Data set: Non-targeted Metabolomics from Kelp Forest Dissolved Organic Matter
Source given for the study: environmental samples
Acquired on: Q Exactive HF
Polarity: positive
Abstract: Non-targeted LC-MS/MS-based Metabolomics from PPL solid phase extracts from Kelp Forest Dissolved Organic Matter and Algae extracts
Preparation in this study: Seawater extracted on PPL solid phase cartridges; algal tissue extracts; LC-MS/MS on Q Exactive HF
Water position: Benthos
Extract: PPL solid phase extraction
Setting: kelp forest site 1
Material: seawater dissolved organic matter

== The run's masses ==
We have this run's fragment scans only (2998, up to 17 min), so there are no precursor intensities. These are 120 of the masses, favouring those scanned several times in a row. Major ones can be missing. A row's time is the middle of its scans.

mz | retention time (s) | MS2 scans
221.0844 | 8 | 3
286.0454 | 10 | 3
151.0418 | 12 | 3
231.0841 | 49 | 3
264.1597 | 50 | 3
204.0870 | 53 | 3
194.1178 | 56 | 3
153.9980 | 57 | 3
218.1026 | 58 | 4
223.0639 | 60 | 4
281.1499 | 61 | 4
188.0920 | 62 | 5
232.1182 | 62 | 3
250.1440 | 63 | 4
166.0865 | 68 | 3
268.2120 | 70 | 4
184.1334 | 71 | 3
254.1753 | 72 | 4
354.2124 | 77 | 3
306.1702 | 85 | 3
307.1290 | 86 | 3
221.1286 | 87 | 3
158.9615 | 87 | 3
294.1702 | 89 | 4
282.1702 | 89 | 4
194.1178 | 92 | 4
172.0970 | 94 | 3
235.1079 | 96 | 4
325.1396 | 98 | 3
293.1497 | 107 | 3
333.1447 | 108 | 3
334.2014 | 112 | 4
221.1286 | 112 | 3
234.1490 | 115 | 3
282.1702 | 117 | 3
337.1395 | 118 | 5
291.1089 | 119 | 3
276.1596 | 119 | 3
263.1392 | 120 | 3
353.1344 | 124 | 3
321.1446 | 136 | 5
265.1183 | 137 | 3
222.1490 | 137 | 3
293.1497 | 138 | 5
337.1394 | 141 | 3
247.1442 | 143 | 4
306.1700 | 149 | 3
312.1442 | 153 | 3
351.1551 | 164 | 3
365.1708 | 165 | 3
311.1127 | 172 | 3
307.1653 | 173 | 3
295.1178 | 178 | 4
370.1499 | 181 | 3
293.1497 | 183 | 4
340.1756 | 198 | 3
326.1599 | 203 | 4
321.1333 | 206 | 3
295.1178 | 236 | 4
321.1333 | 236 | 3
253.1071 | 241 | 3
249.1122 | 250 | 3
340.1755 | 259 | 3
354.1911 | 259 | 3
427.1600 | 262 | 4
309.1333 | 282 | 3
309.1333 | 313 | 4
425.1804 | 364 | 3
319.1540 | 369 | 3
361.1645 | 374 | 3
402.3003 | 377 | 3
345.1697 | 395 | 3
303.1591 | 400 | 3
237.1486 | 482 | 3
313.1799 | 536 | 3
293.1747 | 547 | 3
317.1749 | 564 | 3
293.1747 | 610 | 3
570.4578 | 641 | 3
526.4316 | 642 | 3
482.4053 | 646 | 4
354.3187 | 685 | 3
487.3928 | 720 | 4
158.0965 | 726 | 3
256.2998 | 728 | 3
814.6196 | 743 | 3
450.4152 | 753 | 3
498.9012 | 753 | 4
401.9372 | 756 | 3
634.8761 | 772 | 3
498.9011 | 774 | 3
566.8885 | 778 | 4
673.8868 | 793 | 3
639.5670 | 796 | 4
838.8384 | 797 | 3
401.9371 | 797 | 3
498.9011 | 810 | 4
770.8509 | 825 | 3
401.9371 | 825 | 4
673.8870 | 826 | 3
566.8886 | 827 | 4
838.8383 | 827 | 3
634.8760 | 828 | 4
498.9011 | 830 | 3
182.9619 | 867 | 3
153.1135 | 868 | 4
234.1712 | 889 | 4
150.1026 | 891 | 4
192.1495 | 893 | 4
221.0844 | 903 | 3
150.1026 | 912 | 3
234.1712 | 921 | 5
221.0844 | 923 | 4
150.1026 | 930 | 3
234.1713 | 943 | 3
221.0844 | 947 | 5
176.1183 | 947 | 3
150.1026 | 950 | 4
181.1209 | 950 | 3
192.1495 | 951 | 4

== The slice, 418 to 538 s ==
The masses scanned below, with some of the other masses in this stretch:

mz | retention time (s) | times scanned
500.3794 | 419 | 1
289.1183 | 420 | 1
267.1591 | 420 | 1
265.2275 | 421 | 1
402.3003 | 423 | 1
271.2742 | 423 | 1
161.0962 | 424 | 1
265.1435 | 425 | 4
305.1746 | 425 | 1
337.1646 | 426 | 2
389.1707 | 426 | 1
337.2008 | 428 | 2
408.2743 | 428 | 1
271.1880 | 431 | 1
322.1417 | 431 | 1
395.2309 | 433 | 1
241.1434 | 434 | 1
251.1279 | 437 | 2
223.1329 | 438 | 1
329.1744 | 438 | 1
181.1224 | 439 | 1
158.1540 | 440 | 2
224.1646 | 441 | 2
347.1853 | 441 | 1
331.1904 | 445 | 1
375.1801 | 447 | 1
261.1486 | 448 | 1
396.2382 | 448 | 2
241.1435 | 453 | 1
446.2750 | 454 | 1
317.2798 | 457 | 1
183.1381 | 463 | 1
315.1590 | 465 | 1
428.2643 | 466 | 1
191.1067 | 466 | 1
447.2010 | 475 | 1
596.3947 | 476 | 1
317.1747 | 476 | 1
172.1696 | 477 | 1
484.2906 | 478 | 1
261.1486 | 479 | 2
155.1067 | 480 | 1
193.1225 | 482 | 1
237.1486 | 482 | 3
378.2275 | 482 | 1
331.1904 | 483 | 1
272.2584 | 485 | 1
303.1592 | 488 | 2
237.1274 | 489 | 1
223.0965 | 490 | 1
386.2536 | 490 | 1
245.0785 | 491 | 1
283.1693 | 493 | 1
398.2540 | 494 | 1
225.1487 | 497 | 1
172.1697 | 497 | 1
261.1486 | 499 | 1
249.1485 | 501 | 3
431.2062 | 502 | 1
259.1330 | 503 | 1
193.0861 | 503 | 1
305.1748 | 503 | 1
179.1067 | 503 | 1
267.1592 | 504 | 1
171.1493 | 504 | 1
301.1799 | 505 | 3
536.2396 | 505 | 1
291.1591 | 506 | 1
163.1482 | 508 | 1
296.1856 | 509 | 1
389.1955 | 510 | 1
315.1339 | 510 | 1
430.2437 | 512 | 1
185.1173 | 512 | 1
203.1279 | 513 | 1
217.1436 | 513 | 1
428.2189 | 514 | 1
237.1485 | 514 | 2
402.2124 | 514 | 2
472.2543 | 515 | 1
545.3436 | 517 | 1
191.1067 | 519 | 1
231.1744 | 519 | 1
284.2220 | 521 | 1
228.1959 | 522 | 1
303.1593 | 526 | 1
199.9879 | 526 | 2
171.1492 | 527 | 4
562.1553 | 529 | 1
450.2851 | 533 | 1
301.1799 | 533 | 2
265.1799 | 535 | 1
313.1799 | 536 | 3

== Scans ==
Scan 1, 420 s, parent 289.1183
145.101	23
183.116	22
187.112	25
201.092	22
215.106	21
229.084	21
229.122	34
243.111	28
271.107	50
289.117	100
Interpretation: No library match. No confident formula. Fragments with one fitting formula: 145.101 C11H13+.

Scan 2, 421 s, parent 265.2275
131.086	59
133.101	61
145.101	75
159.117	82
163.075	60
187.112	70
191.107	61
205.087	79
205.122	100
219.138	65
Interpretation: Ion formula probably C16H29N2O+. This spectrum alone may not be enough to confirm it.

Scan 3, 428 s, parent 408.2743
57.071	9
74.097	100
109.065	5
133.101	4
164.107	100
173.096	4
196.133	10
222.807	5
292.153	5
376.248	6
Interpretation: Ion formula probably C23H38NO5+. Confidence 0.80.
Peak formulas, by exact mass: 57.071: C4H9+ | 74.097: C4H12N+ | 109.065: C7H9O+ | 133.101: C10H13+ | 164.107: C10H14NO+ | 173.096: C12H13O+ | 196.133: C11H18NO2+ | 376.248: C22H34NO4+ (CH4O lost)

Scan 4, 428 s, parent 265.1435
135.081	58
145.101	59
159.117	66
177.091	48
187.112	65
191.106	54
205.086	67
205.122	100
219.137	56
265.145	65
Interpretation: Ion formula C15H21O4+; adduct and structure open. Confidence 1.00.
Peak formulas, by exact mass: 135.081: C9H11O+ | 145.101: C11H13+ | 159.117: C12H15+ | 177.091: C11H13O2+ (C4H8O2 lost) | 187.112: C13H15O+ (C2H6O3 lost) | 191.106: C12H15O2+ (C3H6O2 lost) | 205.086: C12H13O3+ (C3H8O lost) | 265.145: C15H21O4+ precursor

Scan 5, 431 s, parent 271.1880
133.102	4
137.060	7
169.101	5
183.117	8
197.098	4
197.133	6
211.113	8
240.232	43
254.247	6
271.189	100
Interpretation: Ion formula C13H28NaO4+; adduct and structure open. This ion alone may not settle the call.

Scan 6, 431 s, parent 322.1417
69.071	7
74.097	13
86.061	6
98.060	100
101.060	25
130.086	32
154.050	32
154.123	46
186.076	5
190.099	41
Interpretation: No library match. Formula candidates: C13H25NO6P+ 0.10. Mass differences fit C5H8O4 to 190.099. Fragments with one fitting formula: 154.123 C9H16NO+, 154.050 C7H8NO3+, 130.086 C6H12NO2+, 101.060 C5H9O2+, 98.060 C5H8NO+, 86.061 C4H8NO+, 74.097 C4H12N+, 69.071 C5H9+.

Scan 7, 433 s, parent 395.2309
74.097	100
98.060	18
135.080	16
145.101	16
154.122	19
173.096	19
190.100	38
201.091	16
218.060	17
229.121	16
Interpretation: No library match. No confident formula. Fragments with one fitting formula: 135.080 C9H11O+, 98.060 C5H8NO+, 74.097 C4H12N+.

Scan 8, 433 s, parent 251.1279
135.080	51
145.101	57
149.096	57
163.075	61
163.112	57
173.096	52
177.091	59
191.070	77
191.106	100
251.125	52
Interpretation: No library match. No confident formula. Mass differences fit C2H4O2 to 191.106. Fragments with one fitting formula: 149.096 C10H13O+, 145.101 C11H13+, 135.080 C9H11O+.

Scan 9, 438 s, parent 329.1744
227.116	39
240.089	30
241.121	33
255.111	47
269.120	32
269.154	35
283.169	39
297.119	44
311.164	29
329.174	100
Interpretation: Ion formula C20H25O4+; adduct and structure open. Confidence 1.00.
Peak formulas, by exact mass: 269.154: C18H21O2+ (C2H4O2 lost) | 283.169: C19H23O2+ (CH2O2 lost) | 329.174: C20H25O4+ precursor

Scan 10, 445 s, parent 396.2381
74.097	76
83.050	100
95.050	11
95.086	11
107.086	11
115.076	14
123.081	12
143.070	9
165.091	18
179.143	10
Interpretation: Ion formula probably C21H34NO6+. Confidence 0.75.
Peak formulas, by exact mass: 74.097: C4H12N+ | 83.050: C5H7O+ | 95.050: C6H7O+ | 95.086: C7H11+ | 107.086: C8H11+ | 115.076: C6H11O2+ | 123.081: C8H11O+ | 143.070: C7H11O3+ | 165.091: C10H13O2+ | 179.143: C12H19O+

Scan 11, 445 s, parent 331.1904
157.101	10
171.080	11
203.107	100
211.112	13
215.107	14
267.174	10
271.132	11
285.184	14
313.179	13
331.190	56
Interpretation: Tentatively 15-Hydroxy-7-oxodehydroabietic acid, CC(C)(O)c1ccc2c(c1)C(=O)CC1C(C)(C(=O)O)CCCC21C or a related isomer (C20H26O4, [M+H]+). Confidence 0.54.
Chance of each structure for C20H26O4 [M+H]+: 15-Hydroxy-7-oxodehydroabietic acid, CC(C)(O)c1ccc2c(c1)C(=O)CC1C(C)(C(=O)O)CCCC21C 50% | C=C1C(=O)C23CCC4C(C)(C(=O)O)CCCC4(C)C2=CCC1(O)C3 4% | CC(C)C1=CC(=O)C2=C(CCC3C(C)(C(=O)O)CCCC23C)C1=O 3% | none of these 43%
Peak formulas, by exact mass: 157.101: C12H13+ | 171.080: C12H11O+ | 203.107: C13H15O2+ | 211.112: C15H15O+ | 215.107: C14H15O2+ | 331.190: C20H27O4+ precursor

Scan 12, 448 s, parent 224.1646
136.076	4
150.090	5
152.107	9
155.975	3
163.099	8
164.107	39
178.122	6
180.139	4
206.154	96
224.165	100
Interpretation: Ion C13H22NO2+, likely [M+H]+ of C13H21NO2; structure open. Confidence 0.85.
Peak formulas, by exact mass: 152.107: C9H14NO+ (C4H8O lost) | 164.107: C10H14NO+ (C3H8O lost) | 206.154: C13H20NO+ (H2O lost) | 224.165: C13H22NO2+ precursor

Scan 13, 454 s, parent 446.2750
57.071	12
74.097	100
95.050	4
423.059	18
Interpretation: Ion formula probably C22H40NO8+. This ion alone may not settle the call. Confidence 0.51.
Peak formulas, by exact mass: 57.071: C4H9+ | 74.097: C4H12N+ | 95.050: C6H7O+

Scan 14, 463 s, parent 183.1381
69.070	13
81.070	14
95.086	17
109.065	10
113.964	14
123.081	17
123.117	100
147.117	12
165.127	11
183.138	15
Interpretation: Ion C11H19O2+, likely [M+H]+ of C11H18O2; structure open. Confidence 0.78.
Chance of each structure for C11H18O2 [M+H]+: CC1(C)CCCC2(C)OC(=O)CC12 9% | 6-(3-hexenyl)tetrahydro-2H-pyran-2-one, CCC=CCCC1CCCC(=O)O1 7% | none of these 84%
Peak formulas, by exact mass: 69.070: C5H9+ | 81.070: C6H9+ | 95.086: C7H11+ (C4H8O2 lost) | 109.065: C7H9O+ (C4H10O lost) | 123.081: C8H11O+ (C3H8O lost) | 123.117: C9H15+ (C2H4O2 lost) | 147.117: C11H15+ (2 H2O lost) | 165.127: C11H17O+ (H2O lost) | 183.138: C11H19O2+ precursor

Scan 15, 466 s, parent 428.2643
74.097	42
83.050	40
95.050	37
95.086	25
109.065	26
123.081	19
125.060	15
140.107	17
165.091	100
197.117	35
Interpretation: Ion C22H38NO7+, likely [M+H]+ of C22H37NO7; structure open. Confidence 0.88.
Peak formulas, by exact mass: 74.097: C4H12N+ | 83.050: C5H7O+ | 95.050: C6H7O+ | 95.086: C7H11+ | 109.065: C7H9O+ | 123.081: C8H11O+ | 125.060: C7H9O2+ | 140.107: C8H14NO+ | 165.091: C10H13O2+ | 197.117: C11H17O3+

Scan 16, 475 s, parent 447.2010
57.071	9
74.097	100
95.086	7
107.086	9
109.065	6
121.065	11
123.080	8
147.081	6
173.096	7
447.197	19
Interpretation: Ion formula probably C24H31O8+. Much of the strong signal is not assigned to this ion.

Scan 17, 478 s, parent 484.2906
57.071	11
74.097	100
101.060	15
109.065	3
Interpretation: Ion formula probably C25H42NO8+. This ion alone may not settle the call. Confidence 0.71.
Peak formulas, by exact mass: 57.071: C4H9+ | 74.097: C4H12N+ | 101.060: C5H9O2+

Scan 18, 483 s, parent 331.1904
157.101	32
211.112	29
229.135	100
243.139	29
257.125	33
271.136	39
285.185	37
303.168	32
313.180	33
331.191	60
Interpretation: Ion formula C20H27O4+; adduct and structure open. Confidence 1.00.
Peak formulas, by exact mass: 157.101: C12H13+ | 211.112: C15H15O+ | 243.139: C16H19O2+ (C4H8O2 lost) | 285.185: C19H25O2+ (CH2O2 lost) | 313.180: C20H25O3+ (H2O lost) | 331.191: C20H27O4+ precursor

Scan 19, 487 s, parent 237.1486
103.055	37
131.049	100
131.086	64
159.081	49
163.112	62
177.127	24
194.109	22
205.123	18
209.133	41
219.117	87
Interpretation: Ion formula C14H21O3+; adduct and structure open.

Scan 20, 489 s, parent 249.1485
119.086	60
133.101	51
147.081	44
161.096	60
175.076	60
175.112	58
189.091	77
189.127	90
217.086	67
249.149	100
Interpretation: Ion C15H21O3+, likely [M+H]+ of C15H20O3; structure open. Confidence 0.84.
Peak formulas, by exact mass: 119.086: C9H11+ | 133.101: C10H13+ | 147.081: C10H11O+ | 161.096: C11H13O+ (C4H8O2 lost) | 175.076: C11H11O2+ (C4H10O lost) | 175.112: C12H15O+ (C3H6O2 lost) | 189.091: C12H13O2+ (C3H8O lost) | 189.127: C13H17O+ (C2H4O2 lost) | 249.149: C15H21O3+ precursor

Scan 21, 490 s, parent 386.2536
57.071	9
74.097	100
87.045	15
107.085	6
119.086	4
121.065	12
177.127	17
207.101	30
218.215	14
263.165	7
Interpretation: Ion formula probably C20H36NO6+. This ion alone may not settle the call. Confidence 0.77.
Peak formulas, by exact mass: 57.071: C4H9+ | 74.097: C4H12N+ | 87.045: C4H7O2+ | 107.085: C8H11+ | 119.086: C9H11+ | 121.065: C8H9O+ | 177.127: C12H17O+ | 207.101: C12H15O3+

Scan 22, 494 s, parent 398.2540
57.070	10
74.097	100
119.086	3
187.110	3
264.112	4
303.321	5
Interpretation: Ion formula probably C21H36NO6+. This scan alone may not settle the call. Confidence 0.79.
Peak formulas, by exact mass: 57.070: C4H9+ | 74.097: C4H12N+

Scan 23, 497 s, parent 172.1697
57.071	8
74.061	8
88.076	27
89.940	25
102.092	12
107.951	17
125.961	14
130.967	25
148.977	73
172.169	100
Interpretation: Ion formula probably C10H22NO+. Much of the strong signal is not assigned to this ion.

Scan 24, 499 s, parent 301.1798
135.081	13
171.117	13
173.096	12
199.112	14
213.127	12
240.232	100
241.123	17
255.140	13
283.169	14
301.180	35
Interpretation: Ion formula C19H25O3+; adduct and structure open. Confidence 1.00.
Peak formulas, by exact mass: 135.081: C9H11O+ | 171.117: C13H15+ | 173.096: C12H13O+ | 199.112: C14H15O+ | 241.123: C16H17O2+ (C3H8O lost) | 255.140: C17H19O2+ (C2H6O lost) | 283.169: C19H23O2+ (H2O lost) | 301.180: C19H25O3+ precursor

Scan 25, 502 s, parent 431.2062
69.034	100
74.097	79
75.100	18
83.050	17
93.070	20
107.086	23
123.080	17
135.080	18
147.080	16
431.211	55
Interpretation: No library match. No confident formula. Fragments with one fitting formula: 147.080 C10H11O+, 135.080 C9H11O+, 123.080 C8H11O+, 107.086 C8H11+, 93.070 C7H9+, 83.050 C5H7O+, 74.097 C4H12N+, 69.034 C4H5O+.

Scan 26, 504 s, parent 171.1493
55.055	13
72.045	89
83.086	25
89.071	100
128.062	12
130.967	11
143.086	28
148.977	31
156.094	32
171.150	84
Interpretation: [M+H]+ of C9H18N2O; best candidate, uncertain: 3-Cyclohexyl-1,1-dimethylurea, CN(C)C(=O)NC1CCCCC1. Confidence 0.54.
Chance of each structure for C9H18N2O [M+H]+: 3-Cyclohexyl-1,1-dimethylurea, CN(C)C(=O)NC1CCCCC1 54% | none of these 46%
Peak formulas, by exact mass: 55.055: C4H7+ | 72.045: C3H6NO+ (C6H13N lost) | 83.086: C6H11+ (C3H8N2O lost) | 89.071: C3H9N2O+ (C6H10 lost) | 171.150: C9H19N2O+ precursor

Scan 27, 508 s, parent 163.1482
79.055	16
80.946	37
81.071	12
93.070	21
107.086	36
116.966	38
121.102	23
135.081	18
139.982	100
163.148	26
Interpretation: Ion formula C12H19+; adduct and structure open. Possibly formed in the source.

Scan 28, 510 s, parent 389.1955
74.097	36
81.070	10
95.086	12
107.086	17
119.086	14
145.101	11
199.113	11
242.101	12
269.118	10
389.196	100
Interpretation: Ion formula probably C22H29O6+. Confidence 0.54.
Peak formulas, by exact mass: 81.070: C6H9+ | 95.086: C7H11+ | 107.086: C8H11+ | 119.086: C9H11+ | 145.101: C11H13+ | 199.113: C14H15O+ | 269.118: C17H17O3+ | 389.196: C22H29O6+ precursor

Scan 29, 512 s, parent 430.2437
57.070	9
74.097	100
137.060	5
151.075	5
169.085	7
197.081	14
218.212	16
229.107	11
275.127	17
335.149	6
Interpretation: Ion formula probably C21H36NO8+. Confidence 0.55.
Peak formulas, by exact mass: 57.070: C4H9+ | 74.097: C4H12N+ | 137.060: C8H9O2+ | 151.075: C9H11O2+ | 169.085: C9H13O3+ | 197.081: C10H13O4+ | 218.212: C12H28NO2+ | 229.107: C11H17O5+

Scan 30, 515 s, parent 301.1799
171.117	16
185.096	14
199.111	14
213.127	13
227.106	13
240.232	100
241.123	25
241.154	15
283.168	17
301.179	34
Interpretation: Ion formula C19H25O3+; adduct and structure open. Confidence 1.00.
Peak formulas, by exact mass: 171.117: C13H15+ | 185.096: C13H13O+ | 199.111: C14H15O+ | 213.127: C15H17O+ (C4H8O2 lost) | 227.106: C15H15O2+ (C4H10O lost) | 241.123: C16H17O2+ (C3H8O lost) | 301.179: C19H25O3+ precursor

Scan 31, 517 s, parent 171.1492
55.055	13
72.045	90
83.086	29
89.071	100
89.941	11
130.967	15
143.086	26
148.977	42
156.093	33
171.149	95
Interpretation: [M+H]+ of C9H18N2O; best candidate, uncertain: 3-Cyclohexyl-1,1-dimethylurea, CN(C)C(=O)NC1CCCCC1. Confidence 0.54.
Chance of each structure for C9H18N2O [M+H]+: 3-Cyclohexyl-1,1-dimethylurea, CN(C)C(=O)NC1CCCCC1 54% | none of these 46%
Peak formulas, by exact mass: 55.055: C4H7+ | 72.045: C3H6NO+ (C6H13N lost) | 83.086: C6H11+ (C3H8N2O lost) | 89.071: C3H9N2O+ (C6H10 lost) | 171.149: C9H19N2O+ precursor

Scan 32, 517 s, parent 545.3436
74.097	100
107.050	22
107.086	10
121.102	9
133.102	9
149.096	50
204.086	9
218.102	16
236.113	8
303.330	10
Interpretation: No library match. No confident formula. Fragments with one fitting formula: 149.096 C10H13O+, 133.102 C10H13+, 121.102 C9H13+, 107.086 C8H11+, 107.050 C7H7O+, 74.097 C4H12N+.

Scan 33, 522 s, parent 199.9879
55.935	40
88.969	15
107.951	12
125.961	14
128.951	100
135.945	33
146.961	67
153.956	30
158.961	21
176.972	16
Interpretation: Reads as inorganic or metal-containing ion. Confidence 0.80.

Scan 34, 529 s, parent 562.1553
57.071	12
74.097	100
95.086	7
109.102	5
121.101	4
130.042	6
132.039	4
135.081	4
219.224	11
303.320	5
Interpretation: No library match. No confident formula. Fragments with one fitting formula: 95.086 C7H11+, 74.097 C4H12N+.

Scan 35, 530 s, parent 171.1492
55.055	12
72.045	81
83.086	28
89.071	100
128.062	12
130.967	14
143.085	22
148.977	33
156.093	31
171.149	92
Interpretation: [M+H]+ of C9H18N2O; best candidate, uncertain: 3-Cyclohexyl-1,1-dimethylurea, CN(C)C(=O)NC1CCCCC1. Confidence 0.55.
Chance of each structure for C9H18N2O [M+H]+: 3-Cyclohexyl-1,1-dimethylurea, CN(C)C(=O)NC1CCCCC1 55% | none of these 45%
Peak formulas, by exact mass: 55.055: C4H7+ | 72.045: C3H6NO+ (C6H13N lost) | 83.086: C6H11+ (C3H8N2O lost) | 89.071: C3H9N2O+ (C6H10 lost) | 171.149: C9H19N2O+ precursor

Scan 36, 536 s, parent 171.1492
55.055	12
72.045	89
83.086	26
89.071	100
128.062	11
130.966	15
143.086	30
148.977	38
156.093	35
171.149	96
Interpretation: [M+H]+ of C9H18N2O; best candidate, uncertain: 3-Cyclohexyl-1,1-dimethylurea, CN(C)C(=O)NC1CCCCC1. Confidence 0.54.
Chance of each structure for C9H18N2O [M+H]+: 3-Cyclohexyl-1,1-dimethylurea, CN(C)C(=O)NC1CCCCC1 54% | none of these 46%
Peak formulas, by exact mass: 55.055: C4H7+ | 72.045: C3H6NO+ (C6H13N lost) | 83.086: C6H11+ (C3H8N2O lost) | 89.071: C3H9N2O+ (C6H10 lost) | 171.149: C9H19N2O+ precursor

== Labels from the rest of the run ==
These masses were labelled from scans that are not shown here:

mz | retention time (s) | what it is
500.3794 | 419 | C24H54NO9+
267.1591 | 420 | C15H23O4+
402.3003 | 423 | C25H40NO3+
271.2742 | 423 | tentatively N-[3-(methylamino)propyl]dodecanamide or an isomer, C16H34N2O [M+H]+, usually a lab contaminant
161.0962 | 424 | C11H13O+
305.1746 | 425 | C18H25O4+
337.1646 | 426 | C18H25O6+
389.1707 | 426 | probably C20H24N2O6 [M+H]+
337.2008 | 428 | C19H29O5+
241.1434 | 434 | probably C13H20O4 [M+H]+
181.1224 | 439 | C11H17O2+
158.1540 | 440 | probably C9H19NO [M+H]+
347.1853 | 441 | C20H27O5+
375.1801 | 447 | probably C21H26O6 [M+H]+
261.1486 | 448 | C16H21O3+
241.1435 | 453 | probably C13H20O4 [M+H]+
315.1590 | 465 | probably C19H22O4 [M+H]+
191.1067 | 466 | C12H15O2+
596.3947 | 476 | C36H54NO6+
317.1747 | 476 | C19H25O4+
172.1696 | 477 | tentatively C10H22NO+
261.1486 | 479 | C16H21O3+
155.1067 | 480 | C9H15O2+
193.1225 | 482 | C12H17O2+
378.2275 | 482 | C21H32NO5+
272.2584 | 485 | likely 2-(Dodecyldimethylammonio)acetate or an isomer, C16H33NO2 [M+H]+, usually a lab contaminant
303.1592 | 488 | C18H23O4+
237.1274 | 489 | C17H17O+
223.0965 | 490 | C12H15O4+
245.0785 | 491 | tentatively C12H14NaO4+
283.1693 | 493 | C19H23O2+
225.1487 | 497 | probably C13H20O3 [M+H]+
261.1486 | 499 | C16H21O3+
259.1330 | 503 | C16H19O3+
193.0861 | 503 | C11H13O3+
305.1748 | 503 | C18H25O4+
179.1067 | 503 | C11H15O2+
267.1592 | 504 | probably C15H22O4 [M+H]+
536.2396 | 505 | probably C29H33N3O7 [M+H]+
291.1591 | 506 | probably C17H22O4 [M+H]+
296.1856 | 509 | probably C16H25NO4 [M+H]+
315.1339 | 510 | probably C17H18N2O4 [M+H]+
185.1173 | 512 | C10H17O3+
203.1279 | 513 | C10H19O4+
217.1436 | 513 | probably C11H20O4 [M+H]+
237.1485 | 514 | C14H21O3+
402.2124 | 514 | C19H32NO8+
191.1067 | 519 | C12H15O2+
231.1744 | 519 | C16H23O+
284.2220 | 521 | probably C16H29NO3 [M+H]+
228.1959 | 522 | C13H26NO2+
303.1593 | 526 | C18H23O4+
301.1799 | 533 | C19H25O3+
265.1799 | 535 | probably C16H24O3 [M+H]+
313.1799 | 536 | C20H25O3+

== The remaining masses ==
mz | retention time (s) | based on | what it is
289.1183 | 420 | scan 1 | unlabelled
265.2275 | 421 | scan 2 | tentatively C16H29N2O+
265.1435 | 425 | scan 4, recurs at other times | C15H21O4+ (perhaps background, or a peak's tail)
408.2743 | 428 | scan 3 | tentatively C23H38NO5+
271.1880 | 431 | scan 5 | probably C13H28NaO4+
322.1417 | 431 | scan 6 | unlabelled
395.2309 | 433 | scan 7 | unlabelled
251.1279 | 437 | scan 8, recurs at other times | unlabelled (perhaps background, or a peak's tail)
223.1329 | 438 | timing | probably [M+H-H2O]+ of the molecule that gives 241.1434 (C13H20O4)
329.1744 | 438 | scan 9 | C20H25O4+
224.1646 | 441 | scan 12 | probably C13H21NO2 [M+H]+
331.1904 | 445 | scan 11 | tentatively 15-Hydroxy-7-oxodehydroabietic acid or an isomer, C20H26O4 [M+H]+
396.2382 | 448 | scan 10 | tentatively C21H34NO6+
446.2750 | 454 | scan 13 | tentatively C22H40NO8+
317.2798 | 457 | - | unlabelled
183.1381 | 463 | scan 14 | probably C11H18O2 [M+H]+
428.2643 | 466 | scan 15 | probably C22H37NO7 [M+H]+
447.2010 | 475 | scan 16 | tentatively C24H31O8+ (the spectrum may be mixed)
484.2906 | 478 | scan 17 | tentatively C25H42NO8+
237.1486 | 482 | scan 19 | probably C14H21O3+
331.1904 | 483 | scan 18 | C20H27O4+
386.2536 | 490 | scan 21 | tentatively C20H36NO6+
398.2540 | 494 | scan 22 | tentatively C21H36NO6+
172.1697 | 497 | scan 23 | tentatively C10H22NO+ (the spectrum may be mixed)
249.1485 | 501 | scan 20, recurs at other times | probably C15H20O3 [M+H]+ (perhaps background, or a peak's tail)
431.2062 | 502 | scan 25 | unlabelled
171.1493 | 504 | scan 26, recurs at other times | tentatively 3-Cyclohexyl-1,1-dimethylurea, C9H18N2O [M+H]+ (perhaps background, or a peak's tail)
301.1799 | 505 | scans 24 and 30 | C19H25O3+
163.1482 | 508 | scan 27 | probably C12H19+
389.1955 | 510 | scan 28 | tentatively C22H29O6+
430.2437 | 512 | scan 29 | tentatively C21H36NO8+
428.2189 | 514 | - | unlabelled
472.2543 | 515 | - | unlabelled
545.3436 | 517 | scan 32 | unlabelled
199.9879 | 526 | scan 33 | probably an inorganic or metal-containing ion
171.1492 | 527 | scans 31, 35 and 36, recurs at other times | tentatively 3-Cyclohexyl-1,1-dimethylurea, C9H18N2O [M+H]+ (perhaps background, or a peak's tail)
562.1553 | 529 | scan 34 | unlabelled
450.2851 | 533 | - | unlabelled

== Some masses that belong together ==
- At 434 s, 2 masses probably come from one molecule, C13H20O4: 241.1434 [M+H]+ and 223.1329 [M+H-H2O]+.